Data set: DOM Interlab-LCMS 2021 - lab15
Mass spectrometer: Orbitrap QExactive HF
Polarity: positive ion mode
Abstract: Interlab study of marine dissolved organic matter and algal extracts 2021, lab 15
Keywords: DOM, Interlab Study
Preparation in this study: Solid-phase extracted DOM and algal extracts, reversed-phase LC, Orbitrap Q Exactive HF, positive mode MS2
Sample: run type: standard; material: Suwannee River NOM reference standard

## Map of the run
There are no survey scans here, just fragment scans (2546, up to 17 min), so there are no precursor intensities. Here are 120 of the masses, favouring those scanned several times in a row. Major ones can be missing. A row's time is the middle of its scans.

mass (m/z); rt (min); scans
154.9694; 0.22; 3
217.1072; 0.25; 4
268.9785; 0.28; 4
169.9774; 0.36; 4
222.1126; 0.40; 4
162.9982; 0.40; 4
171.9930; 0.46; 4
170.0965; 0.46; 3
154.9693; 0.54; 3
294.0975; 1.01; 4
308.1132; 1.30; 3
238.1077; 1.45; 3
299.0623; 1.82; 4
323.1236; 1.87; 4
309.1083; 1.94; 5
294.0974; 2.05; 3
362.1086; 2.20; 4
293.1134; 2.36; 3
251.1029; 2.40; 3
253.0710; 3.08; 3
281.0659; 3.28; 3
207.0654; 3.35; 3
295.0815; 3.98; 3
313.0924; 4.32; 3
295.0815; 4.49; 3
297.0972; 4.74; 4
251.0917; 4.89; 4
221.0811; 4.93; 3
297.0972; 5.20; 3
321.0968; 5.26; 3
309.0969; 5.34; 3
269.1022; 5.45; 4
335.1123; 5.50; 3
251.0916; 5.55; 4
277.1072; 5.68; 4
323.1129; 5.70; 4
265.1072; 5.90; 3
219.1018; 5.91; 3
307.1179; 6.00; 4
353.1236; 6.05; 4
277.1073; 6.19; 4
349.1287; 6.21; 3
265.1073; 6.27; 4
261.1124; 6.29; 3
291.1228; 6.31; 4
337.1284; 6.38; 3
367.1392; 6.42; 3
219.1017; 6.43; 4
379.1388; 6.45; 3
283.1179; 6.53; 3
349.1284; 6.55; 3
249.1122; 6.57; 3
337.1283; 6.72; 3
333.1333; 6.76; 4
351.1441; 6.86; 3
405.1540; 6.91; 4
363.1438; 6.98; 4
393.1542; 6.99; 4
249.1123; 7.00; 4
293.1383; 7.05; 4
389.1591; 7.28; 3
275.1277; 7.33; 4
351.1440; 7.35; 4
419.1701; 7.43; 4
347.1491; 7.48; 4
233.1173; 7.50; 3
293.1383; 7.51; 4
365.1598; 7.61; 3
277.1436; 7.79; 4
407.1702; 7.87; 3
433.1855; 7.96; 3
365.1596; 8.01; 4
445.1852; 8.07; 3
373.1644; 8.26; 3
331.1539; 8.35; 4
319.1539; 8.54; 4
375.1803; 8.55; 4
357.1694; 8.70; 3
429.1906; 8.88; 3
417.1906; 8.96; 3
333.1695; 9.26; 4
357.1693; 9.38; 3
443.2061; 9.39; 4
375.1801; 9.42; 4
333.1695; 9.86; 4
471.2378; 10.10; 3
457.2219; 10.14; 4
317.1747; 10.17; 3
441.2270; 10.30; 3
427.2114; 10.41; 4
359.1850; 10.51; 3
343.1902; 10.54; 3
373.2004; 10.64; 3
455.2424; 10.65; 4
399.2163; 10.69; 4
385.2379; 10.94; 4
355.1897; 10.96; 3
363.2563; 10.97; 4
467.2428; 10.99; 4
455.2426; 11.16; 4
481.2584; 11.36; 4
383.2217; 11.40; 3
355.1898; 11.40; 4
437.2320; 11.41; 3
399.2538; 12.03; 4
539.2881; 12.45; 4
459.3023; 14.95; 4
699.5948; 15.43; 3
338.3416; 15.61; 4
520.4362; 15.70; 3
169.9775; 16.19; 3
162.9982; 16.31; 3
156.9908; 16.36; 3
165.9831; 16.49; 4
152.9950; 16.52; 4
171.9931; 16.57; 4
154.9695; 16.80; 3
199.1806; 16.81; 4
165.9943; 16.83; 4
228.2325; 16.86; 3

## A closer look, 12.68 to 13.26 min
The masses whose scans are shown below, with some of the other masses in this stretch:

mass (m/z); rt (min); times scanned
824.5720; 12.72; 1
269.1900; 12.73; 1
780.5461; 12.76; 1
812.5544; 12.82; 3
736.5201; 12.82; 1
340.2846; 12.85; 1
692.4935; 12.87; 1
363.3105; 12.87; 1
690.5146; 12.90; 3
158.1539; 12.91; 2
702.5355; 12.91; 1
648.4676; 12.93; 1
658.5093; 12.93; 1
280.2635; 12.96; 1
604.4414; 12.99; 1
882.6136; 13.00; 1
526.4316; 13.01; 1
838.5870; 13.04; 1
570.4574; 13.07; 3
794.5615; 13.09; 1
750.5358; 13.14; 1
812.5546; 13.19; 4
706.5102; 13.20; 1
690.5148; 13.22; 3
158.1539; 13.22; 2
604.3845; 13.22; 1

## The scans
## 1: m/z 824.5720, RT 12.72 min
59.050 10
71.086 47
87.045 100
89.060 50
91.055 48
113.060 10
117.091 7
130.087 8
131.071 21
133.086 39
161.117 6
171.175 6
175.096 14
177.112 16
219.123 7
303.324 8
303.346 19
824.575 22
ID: By mass alone: 133.086 C6H13O3+, 131.071 C6H11O3+, 130.087 C6H12NO2+, 117.091 C6H13O2+, 113.060 C6H9O2+, 91.055 C7H7+, 89.060 C4H9O2+, 87.045 C4H7O2+, 71.086 C5H11+, 59.050 C3H7O+. No formula scored well. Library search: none.

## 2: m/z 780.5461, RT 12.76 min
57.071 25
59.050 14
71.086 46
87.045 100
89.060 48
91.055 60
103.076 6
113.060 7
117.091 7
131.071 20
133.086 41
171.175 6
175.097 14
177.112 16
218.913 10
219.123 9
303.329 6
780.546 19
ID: By mass alone: 133.086 C6H13O3+, 131.071 C6H11O3+, 117.091 C6H13O2+, 113.060 C6H9O2+, 103.076 C5H11O2+, 91.055 C7H7+, 89.060 C4H9O2+, 87.045 C4H7O2+, 71.086 C5H11+, 59.050 C3H7O+, 57.071 C4H9+. No formula scored well. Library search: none.

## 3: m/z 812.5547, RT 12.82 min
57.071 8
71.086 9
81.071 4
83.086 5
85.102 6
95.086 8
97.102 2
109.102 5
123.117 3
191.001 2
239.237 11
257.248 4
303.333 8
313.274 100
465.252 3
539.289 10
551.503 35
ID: Level 3: SQDG 16:0_16:0 | C41H78O12S | [M+NH4]+.
Peak formulas, by exact mass: 57.071 C4H9+ | 71.086 C5H11+ | 81.071 C6H9+ | 83.086 C6H11+ | 85.102 C6H13+ | 95.086 C7H11+ | 109.102 C8H13+ | 539.289 C25H47O10S+

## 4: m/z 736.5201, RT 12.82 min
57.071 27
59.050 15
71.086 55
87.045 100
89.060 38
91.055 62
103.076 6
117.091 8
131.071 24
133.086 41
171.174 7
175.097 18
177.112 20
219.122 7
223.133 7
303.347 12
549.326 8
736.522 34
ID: By mass alone: 133.086 C6H13O3+, 131.071 C6H11O3+, 117.091 C6H13O2+, 103.076 C5H11O2+, 91.055 C7H7+, 89.060 C4H9O2+, 87.045 C4H7O2+, 71.086 C5H11+, 59.050 C3H7O+, 57.071 C4H9+. No formula scored well. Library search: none.

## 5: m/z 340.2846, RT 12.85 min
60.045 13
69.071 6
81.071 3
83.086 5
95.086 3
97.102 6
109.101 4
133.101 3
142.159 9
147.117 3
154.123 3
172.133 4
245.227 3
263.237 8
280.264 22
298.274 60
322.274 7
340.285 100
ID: The ion is C20H38NO3+.

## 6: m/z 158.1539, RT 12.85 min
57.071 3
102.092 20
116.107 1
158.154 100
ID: Likely formula C9H19NO ([M+H]+, ion C9H20NO+).
Peak formulas, by exact mass: 57.071 C4H9+ loss of C5H11NO | 102.092 C5H12NO+ loss of C4H8 | 158.154 C9H20NO+ (precursor)

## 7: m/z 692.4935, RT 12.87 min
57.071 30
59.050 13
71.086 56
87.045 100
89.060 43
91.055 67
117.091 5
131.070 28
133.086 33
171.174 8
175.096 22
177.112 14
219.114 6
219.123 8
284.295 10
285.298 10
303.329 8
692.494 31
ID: By mass alone: 117.091 C6H13O2+, 91.055 C7H7+, 89.060 C4H9O2+, 87.045 C4H7O2+, 71.086 C5H11+, 59.050 C3H7O+, 57.071 C4H9+. No formula scored well. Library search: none.

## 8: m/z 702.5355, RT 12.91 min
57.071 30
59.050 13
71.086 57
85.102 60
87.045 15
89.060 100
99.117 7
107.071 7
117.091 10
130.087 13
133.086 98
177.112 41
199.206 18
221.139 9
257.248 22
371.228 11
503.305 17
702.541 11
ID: Likely formula C35H72O12 ([M+NH4]+, ion C35H76NO12+). Class: Organooxygen compounds.
Peak formulas, by exact mass: 57.071 C4H9+ | 59.050 C3H7O+ | 71.086 C5H11+ | 85.102 C6H13+ | 87.045 C4H7O2+ | 89.060 C4H9O2+ | 99.117 C7H15+ | 107.071 C4H11O3+ | 117.091 C6H13O2+ | 133.086 C6H13O3+ | 177.112 C8H17O4+ | 199.206 C13H27O+ | 221.139 C10H21O5+ | 702.541 C35H76NO12+ (precursor)
Candidates for C35H72O12 [M+NH4]+, with the chance of each: CCCCCCCCCCOCC(C)OCC(C)OCC(C)OCCOCCOCCOCCOCCOCCOCCOCCO (in silico), p=15% | CCCCCCCCCCCCCOCCOCCOCCOCCOCCOCCOCCOCCOCCOCCOCCO, p=4% | none of these, p=81%

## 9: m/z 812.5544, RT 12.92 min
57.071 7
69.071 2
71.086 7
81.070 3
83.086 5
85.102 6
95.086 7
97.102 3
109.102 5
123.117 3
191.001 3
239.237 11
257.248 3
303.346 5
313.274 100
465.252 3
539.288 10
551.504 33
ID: SQDG 16:0_16:0, C41H78O12S, [M+NH4]+; sulfoquinovosyldiacylglycerol by its class-specific fragments. Branching and the place of the chain on the backbone are not determined.
Peak formulas, by exact mass: 57.071 C4H9+ | 71.086 C5H11+ | 83.086 C6H11+ | 85.102 C6H13+ | 95.086 C7H11+ | 109.102 C8H13+ | 239.237 C16H31O+ | 313.274 C19H37O3+ | 551.504 C35H67O4+

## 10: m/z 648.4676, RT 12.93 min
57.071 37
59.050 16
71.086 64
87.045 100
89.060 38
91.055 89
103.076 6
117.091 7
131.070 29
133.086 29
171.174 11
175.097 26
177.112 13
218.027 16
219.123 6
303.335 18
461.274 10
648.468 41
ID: Formula candidates: C34H66NO10+, score 0.71. If C34H66NO10+: fragments: 219.123 C10H19O5+, 175.097 C8H15O4+, 171.174 C11H23O+, 131.070 C6H11O3+, 117.091 C6H13O2+, 103.076 C5H11O2+, 91.055 C7H7+, 87.045 C4H7O2+, 71.086 C5H11+, 59.050 C3H7O+, 57.071 C4H9+. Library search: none.

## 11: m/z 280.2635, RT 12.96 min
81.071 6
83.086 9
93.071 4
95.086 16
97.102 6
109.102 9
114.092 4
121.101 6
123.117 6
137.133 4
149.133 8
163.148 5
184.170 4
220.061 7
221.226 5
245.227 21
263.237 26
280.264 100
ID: The ion is C18H34NO+. Class: Fatty Acyls.
Peak formulas, by exact mass: 81.071 C6H9+ loss of C12H25NO | 83.086 C6H11+ loss of C12H23NO | 93.071 C7H9+ loss of C11H25NO | 95.086 C7H11+ loss of C11H23NO | 97.102 C7H13+ loss of C11H21NO | 109.102 C8H13+ loss of C10H21NO | 114.092 C6H12NO+ loss of C12H22 | 121.101 C9H13+ loss of C9H21NO | 123.117 C9H15+ loss of C9H19NO | 137.133 C10H17+ loss of C8H17NO | 149.133 C11H17+ loss of C7H17NO | 163.148 C12H19+ loss of C6H15NO | 184.170 C11H22NO+ loss of C7H12 | 245.227 C18H29+ loss of H2O + NH3 | 280.264 C18H34NO+ (precursor)

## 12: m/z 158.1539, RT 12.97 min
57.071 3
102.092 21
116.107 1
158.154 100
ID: Likely formula C9H19NO ([M+H]+, ion C9H20NO+).
Peak formulas, by exact mass: 57.071 C4H9+ loss of C5H11NO | 102.092 C5H12NO+ loss of C4H8 | 116.107 C6H14NO+ loss of C3H6 | 158.154 C9H20NO+ (precursor)

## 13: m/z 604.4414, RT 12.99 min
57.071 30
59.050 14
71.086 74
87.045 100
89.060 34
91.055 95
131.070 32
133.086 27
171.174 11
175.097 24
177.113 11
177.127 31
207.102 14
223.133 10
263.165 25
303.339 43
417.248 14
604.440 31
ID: Tentative composition C32H62NO9+. This spectrum alone may not be enough to confirm it.
Peak formulas, by exact mass: 57.071 C4H9+ | 59.050 C3H7O+ | 71.086 C5H11+ | 87.045 C4H7O2+ | 91.055 C7H7+ | 131.070 C6H11O3+ | 171.174 C11H23O+ | 175.097 C8H15O4+ | 177.127 C12H17O+ | 207.102 C12H15O3+ | 223.133 C13H19O3+ | 263.165 C16H23O3+ | 604.440 C32H62NO9+ (precursor)
Candidates for C32H58O9 [M+NH4]+, with the chance of each: CCCCCCCCCc1ccc(OCCOCCOCCOCCOCCOCCOCCOCCOC)cc1, p=29% | none of these, p=71%

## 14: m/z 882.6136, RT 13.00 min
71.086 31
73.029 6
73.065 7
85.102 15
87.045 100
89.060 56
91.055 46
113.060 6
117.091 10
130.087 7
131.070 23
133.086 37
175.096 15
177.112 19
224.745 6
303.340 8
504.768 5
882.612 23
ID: By mass alone: 130.087 C6H12NO2+, 117.091 C6H13O2+, 113.060 C6H9O2+, 91.055 C7H7+, 89.060 C4H9O2+, 87.045 C4H7O2+, 85.102 C6H13+, 73.065 C4H9O+, 73.029 C3H5O2+, 71.086 C5H11+. No formula scored well. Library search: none.

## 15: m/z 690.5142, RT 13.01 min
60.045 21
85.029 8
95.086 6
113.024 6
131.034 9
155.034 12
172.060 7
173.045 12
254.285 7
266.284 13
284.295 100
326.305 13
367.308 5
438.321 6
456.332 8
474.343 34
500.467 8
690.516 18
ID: By mass alone: 113.024 C5H5O3+, 95.086 C7H11+, 85.029 C4H5O2+, 60.045 C2H6NO+. No formula scored well. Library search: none.

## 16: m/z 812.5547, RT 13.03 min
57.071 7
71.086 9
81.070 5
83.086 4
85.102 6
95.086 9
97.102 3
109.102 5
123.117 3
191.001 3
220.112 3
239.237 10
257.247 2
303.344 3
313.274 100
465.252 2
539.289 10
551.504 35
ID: Level 3: SQDG 16:0_16:0 | C41H78O12S | [M+NH4]+. Branching and the place of the chain on the backbone are not determined.
Peak formulas, by exact mass: 57.071 C4H9+ | 71.086 C5H11+ | 81.070 C6H9+ | 83.086 C6H11+ | 85.102 C6H13+ | 95.086 C7H11+ | 109.102 C8H13+ | 239.237 C16H31O+ | 313.274 C19H37O3+ | 539.289 C25H47O10S+ | 551.504 C35H67O4+

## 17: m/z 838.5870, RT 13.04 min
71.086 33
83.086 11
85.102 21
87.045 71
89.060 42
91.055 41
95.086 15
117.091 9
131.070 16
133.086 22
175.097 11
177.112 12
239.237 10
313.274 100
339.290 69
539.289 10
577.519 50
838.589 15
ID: By mass alone: 117.091 C6H13O2+, 95.086 C7H11+, 91.055 C7H7+, 89.060 C4H9O2+, 87.045 C4H7O2+, 85.102 C6H13+, 83.086 C6H11+, 71.086 C5H11+. No formula scored well. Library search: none.

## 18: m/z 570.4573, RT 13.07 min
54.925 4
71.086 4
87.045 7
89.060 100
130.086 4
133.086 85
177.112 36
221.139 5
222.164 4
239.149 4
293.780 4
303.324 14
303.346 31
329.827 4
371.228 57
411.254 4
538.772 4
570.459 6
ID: Likely formula C29H60O9 ([M+NH4]+, ion C29H64NO9+). Class: Organooxygen compounds.
Peak formulas, by exact mass: 87.045 C4H7O2+ | 89.060 C4H9O2+ | 133.086 C6H13O3+ | 177.112 C8H17O4+ | 221.139 C10H21O5+ | 371.228 C16H35O9+ loss of C13H29N | 570.459 C29H64NO9+ (precursor)
Candidates for C29H60O9 [M+NH4]+, with the chance of each: CCCCCCCCCCCC(C)OCCOCCOCCOCCOCCOCCOCCOCCO, p=26% | CCCCCCCCCCCCCOCCOCCOCCOCCOCCOCCOCCOCCO, p=14% | CCCCCCCCCCC(CC)OCCOCCOCCOCCOCCOCCOCCOCCO (in silico), p=4% | CCCCCCC(CCCCCC)OCCOCCOCCOCCOCCOCCOCCOCCO (in silico), p=3% | none of these, p=53%

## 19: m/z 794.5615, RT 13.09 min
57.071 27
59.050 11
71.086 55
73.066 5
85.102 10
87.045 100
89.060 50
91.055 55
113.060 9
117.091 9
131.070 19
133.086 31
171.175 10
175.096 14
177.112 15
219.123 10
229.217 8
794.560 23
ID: Tentative composition C41H80NO13+.
Peak formulas, by exact mass: 57.071 C4H9+ | 59.050 C3H7O+ | 71.086 C5H11+ | 73.066 C4H9O+ | 85.102 C6H13+ | 87.045 C4H7O2+ | 89.060 C4H9O2+ | 91.055 C7H7+ | 113.060 C6H9O2+ | 117.091 C6H13O2+ | 131.070 C6H11O3+ | 133.086 C6H13O3+ | 171.175 C11H23O+ | 175.096 C8H15O4+ | 177.112 C8H17O4+ | 219.123 C10H19O5+ | 229.217 C14H29O2+ | 794.560 C41H80NO13+ (precursor)

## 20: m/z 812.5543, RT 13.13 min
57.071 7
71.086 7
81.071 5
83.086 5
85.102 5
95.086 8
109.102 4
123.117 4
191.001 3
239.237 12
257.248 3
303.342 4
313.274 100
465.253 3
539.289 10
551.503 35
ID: [M+NH4]+ of SQDG 16:0_16:0, C41H78O12S (rule-based lipid annotation).
Peak formulas, by exact mass: 57.071 C4H9+ | 71.086 C5H11+ | 81.071 C6H9+ | 83.086 C6H11+ | 85.102 C6H13+ | 95.086 C7H11+ | 109.102 C8H13+ | 239.237 C16H31O+ | 313.274 C19H37O3+ | 539.289 C25H47O10S+

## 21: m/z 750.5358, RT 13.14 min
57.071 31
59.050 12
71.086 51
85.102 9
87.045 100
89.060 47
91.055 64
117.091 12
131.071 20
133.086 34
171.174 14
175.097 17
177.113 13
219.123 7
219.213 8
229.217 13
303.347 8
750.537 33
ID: Formula candidates: C39H76NO12+, score 0.68. If C39H76NO12+: peaks explained: 229.217 C14H29O2+, 219.123 C10H19O5+, 177.113 C8H17O4+, 175.097 C8H15O4+, 171.174 C11H23O+, 133.086 C6H13O3+, 131.071 C6H11O3+, 117.091 C6H13O2+, 91.055 C7H7+, 89.060 C4H9O2+, 87.045 C4H7O2+, 85.102 C6H13+, 71.086 C5H11+, 59.050 C3H7O+, 57.071 C4H9+. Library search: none.

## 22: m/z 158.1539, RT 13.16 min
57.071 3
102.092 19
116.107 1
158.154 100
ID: Likely formula C9H19NO ([M+H]+, ion C9H20NO+).
Peak formulas, by exact mass: 57.071 C4H9+ loss of C5H11NO | 102.092 C5H12NO+ loss of C4H8 | 158.154 C9H20NO+ (precursor)

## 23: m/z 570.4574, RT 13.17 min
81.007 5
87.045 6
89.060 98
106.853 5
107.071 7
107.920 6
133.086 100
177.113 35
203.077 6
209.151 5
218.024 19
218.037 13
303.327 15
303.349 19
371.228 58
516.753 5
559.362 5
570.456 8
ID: Likely formula C29H60O9 ([M+NH4]+, ion C29H64NO9+). Class: Organooxygen compounds.
Peak formulas, by exact mass: 87.045 C4H7O2+ | 89.060 C4H9O2+ | 107.071 C4H11O3+ | 133.086 C6H13O3+ | 177.113 C8H17O4+ | 371.228 C16H35O9+ loss of C13H29N | 570.456 C29H64NO9+ (precursor)
Candidates for C29H60O9 [M+NH4]+, with the chance of each: CCCCCCCCCCCC(C)OCCOCCOCCOCCOCCOCCOCCOCCO, p=26% | CCCCCCCCCCCCCOCCOCCOCCOCCOCCOCCOCCOCCO, p=14% | CCCCCCCCCCC(CC)OCCOCCOCCOCCOCCOCCOCCOCCO (in silico), p=4% | CCCCCCC(CCCCCC)OCCOCCOCCOCCOCCOCCOCCOCCO (in silico), p=3% | none of these, p=53%

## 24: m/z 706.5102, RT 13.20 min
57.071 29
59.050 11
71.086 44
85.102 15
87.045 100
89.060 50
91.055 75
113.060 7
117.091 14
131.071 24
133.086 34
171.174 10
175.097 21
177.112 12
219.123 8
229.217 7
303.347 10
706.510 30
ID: Formula candidates: C37H72NO11+, score 0.73. If C37H72NO11+: peaks explained: 229.217 C14H29O2+, 219.123 C10H19O5+, 175.097 C8H15O4+, 171.174 C11H23O+, 131.071 C6H11O3+, 117.091 C6H13O2+, 113.060 C6H9O2+, 91.055 C7H7+, 87.045 C4H7O2+, 85.102 C6H13+, 71.086 C5H11+, 59.050 C3H7O+, 57.071 C4H9+. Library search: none.

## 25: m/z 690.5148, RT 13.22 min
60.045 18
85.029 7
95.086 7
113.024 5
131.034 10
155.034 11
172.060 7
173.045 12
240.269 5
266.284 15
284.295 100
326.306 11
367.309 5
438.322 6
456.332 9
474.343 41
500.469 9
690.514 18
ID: Formula C37H71NO10 ([M+H]+), rings plus double bonds: 3. No structure assigned.
Peak formulas, by exact mass: 60.045 C2H6NO+ | 85.029 C4H5O2+ | 95.086 C7H11+ | 113.024 C5H5O3+ | 131.034 C5H7O4+ | 155.034 C7H7O4+ | 172.060 C7H10NO4+ | 173.045 C7H9O5+ | 240.269 C16H34N+ | 266.284 C18H36N+ | 284.295 C18H38NO+ | 326.306 C20H40NO2+ | 474.343 C25H48NO7+ | 500.469 C30H62NO4+ loss of C7H10O6 | 690.514 C37H72NO10+ (precursor)

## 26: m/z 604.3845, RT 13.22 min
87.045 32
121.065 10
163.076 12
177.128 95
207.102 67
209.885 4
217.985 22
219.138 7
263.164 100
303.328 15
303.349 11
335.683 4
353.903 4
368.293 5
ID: [M+NH4]+ of C34H50O8, probably Cc1cc(CCC(=O)OCCOCCOCCOC(=O)CCc2cc(C)c(O)c(C(C)(C)C)c2)cc(C(C)(C)C)c1O. Class: Benzene and substituted derivatives.
Peak formulas, by exact mass: 87.045 C4H7O2+ | 121.065 C8H9O+ | 163.076 C10H11O2+ | 177.128 C12H17O+ (*Cc1cc(C)c(O)c(C(C)(C)C)c1) | 207.102 C12H15O3+ | 263.164 C16H23O3+ (*CCOC(=O)CCc1cc(C)c(O)c(C(C)(C)C)c1)
Candidates for C34H50O8 [M+NH4]+, with the chance of each: Cc1cc(CCC(=O)OCCOCCOCCOC(=O)CCc2cc(C)c(O)c(C(C)(C)C)c2)cc(C(C)(C)C)c1O, p=83% | none of these, p=17%

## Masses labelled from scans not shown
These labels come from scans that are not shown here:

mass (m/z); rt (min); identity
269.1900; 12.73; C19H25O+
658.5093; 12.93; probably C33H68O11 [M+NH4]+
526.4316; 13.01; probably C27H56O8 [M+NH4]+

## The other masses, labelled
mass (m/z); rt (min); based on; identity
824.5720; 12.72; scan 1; no label
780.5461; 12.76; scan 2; no label
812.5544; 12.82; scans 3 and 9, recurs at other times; SQDG 16:0_16:0, C41H78O12S [M+NH4]+ (perhaps background, or a peak's tail)
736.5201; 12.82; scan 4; no label
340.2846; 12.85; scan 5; probably C20H38NO3+
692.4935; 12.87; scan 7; no label
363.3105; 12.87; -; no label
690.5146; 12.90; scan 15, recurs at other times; no label (perhaps background, or a peak's tail)
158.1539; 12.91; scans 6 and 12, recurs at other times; probably C9H19NO [M+H]+ (perhaps background, or a peak's tail)
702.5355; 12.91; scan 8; probably C35H72O12 [M+NH4]+
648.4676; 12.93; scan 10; no label
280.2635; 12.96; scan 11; C18H34NO+
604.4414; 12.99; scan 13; tentatively C32H62NO9+
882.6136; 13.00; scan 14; no label
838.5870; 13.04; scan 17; no label
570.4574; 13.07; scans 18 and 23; probably C29H60O9 [M+NH4]+
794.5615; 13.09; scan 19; tentatively C41H80NO13+
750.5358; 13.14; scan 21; no label
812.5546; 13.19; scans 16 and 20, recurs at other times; SQDG 16:0_16:0, C41H78O12S [M+NH4]+ (perhaps background, or a peak's tail)
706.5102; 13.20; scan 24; no label
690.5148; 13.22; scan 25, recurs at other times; probably C37H71NO10 [M+H]+ (perhaps background, or a peak's tail)
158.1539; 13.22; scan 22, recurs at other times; probably C9H19NO [M+H]+ (perhaps background, or a peak's tail)
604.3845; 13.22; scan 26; likely Cc1cc(CCC(=O)OCCOCCOCCOC(=O)CCc2cc(C)c(O)c(C(C)(C)C)c2)cc(C(C)(C)C)c1O, C34H50O8 [M+NH4]+, usually a lab contaminant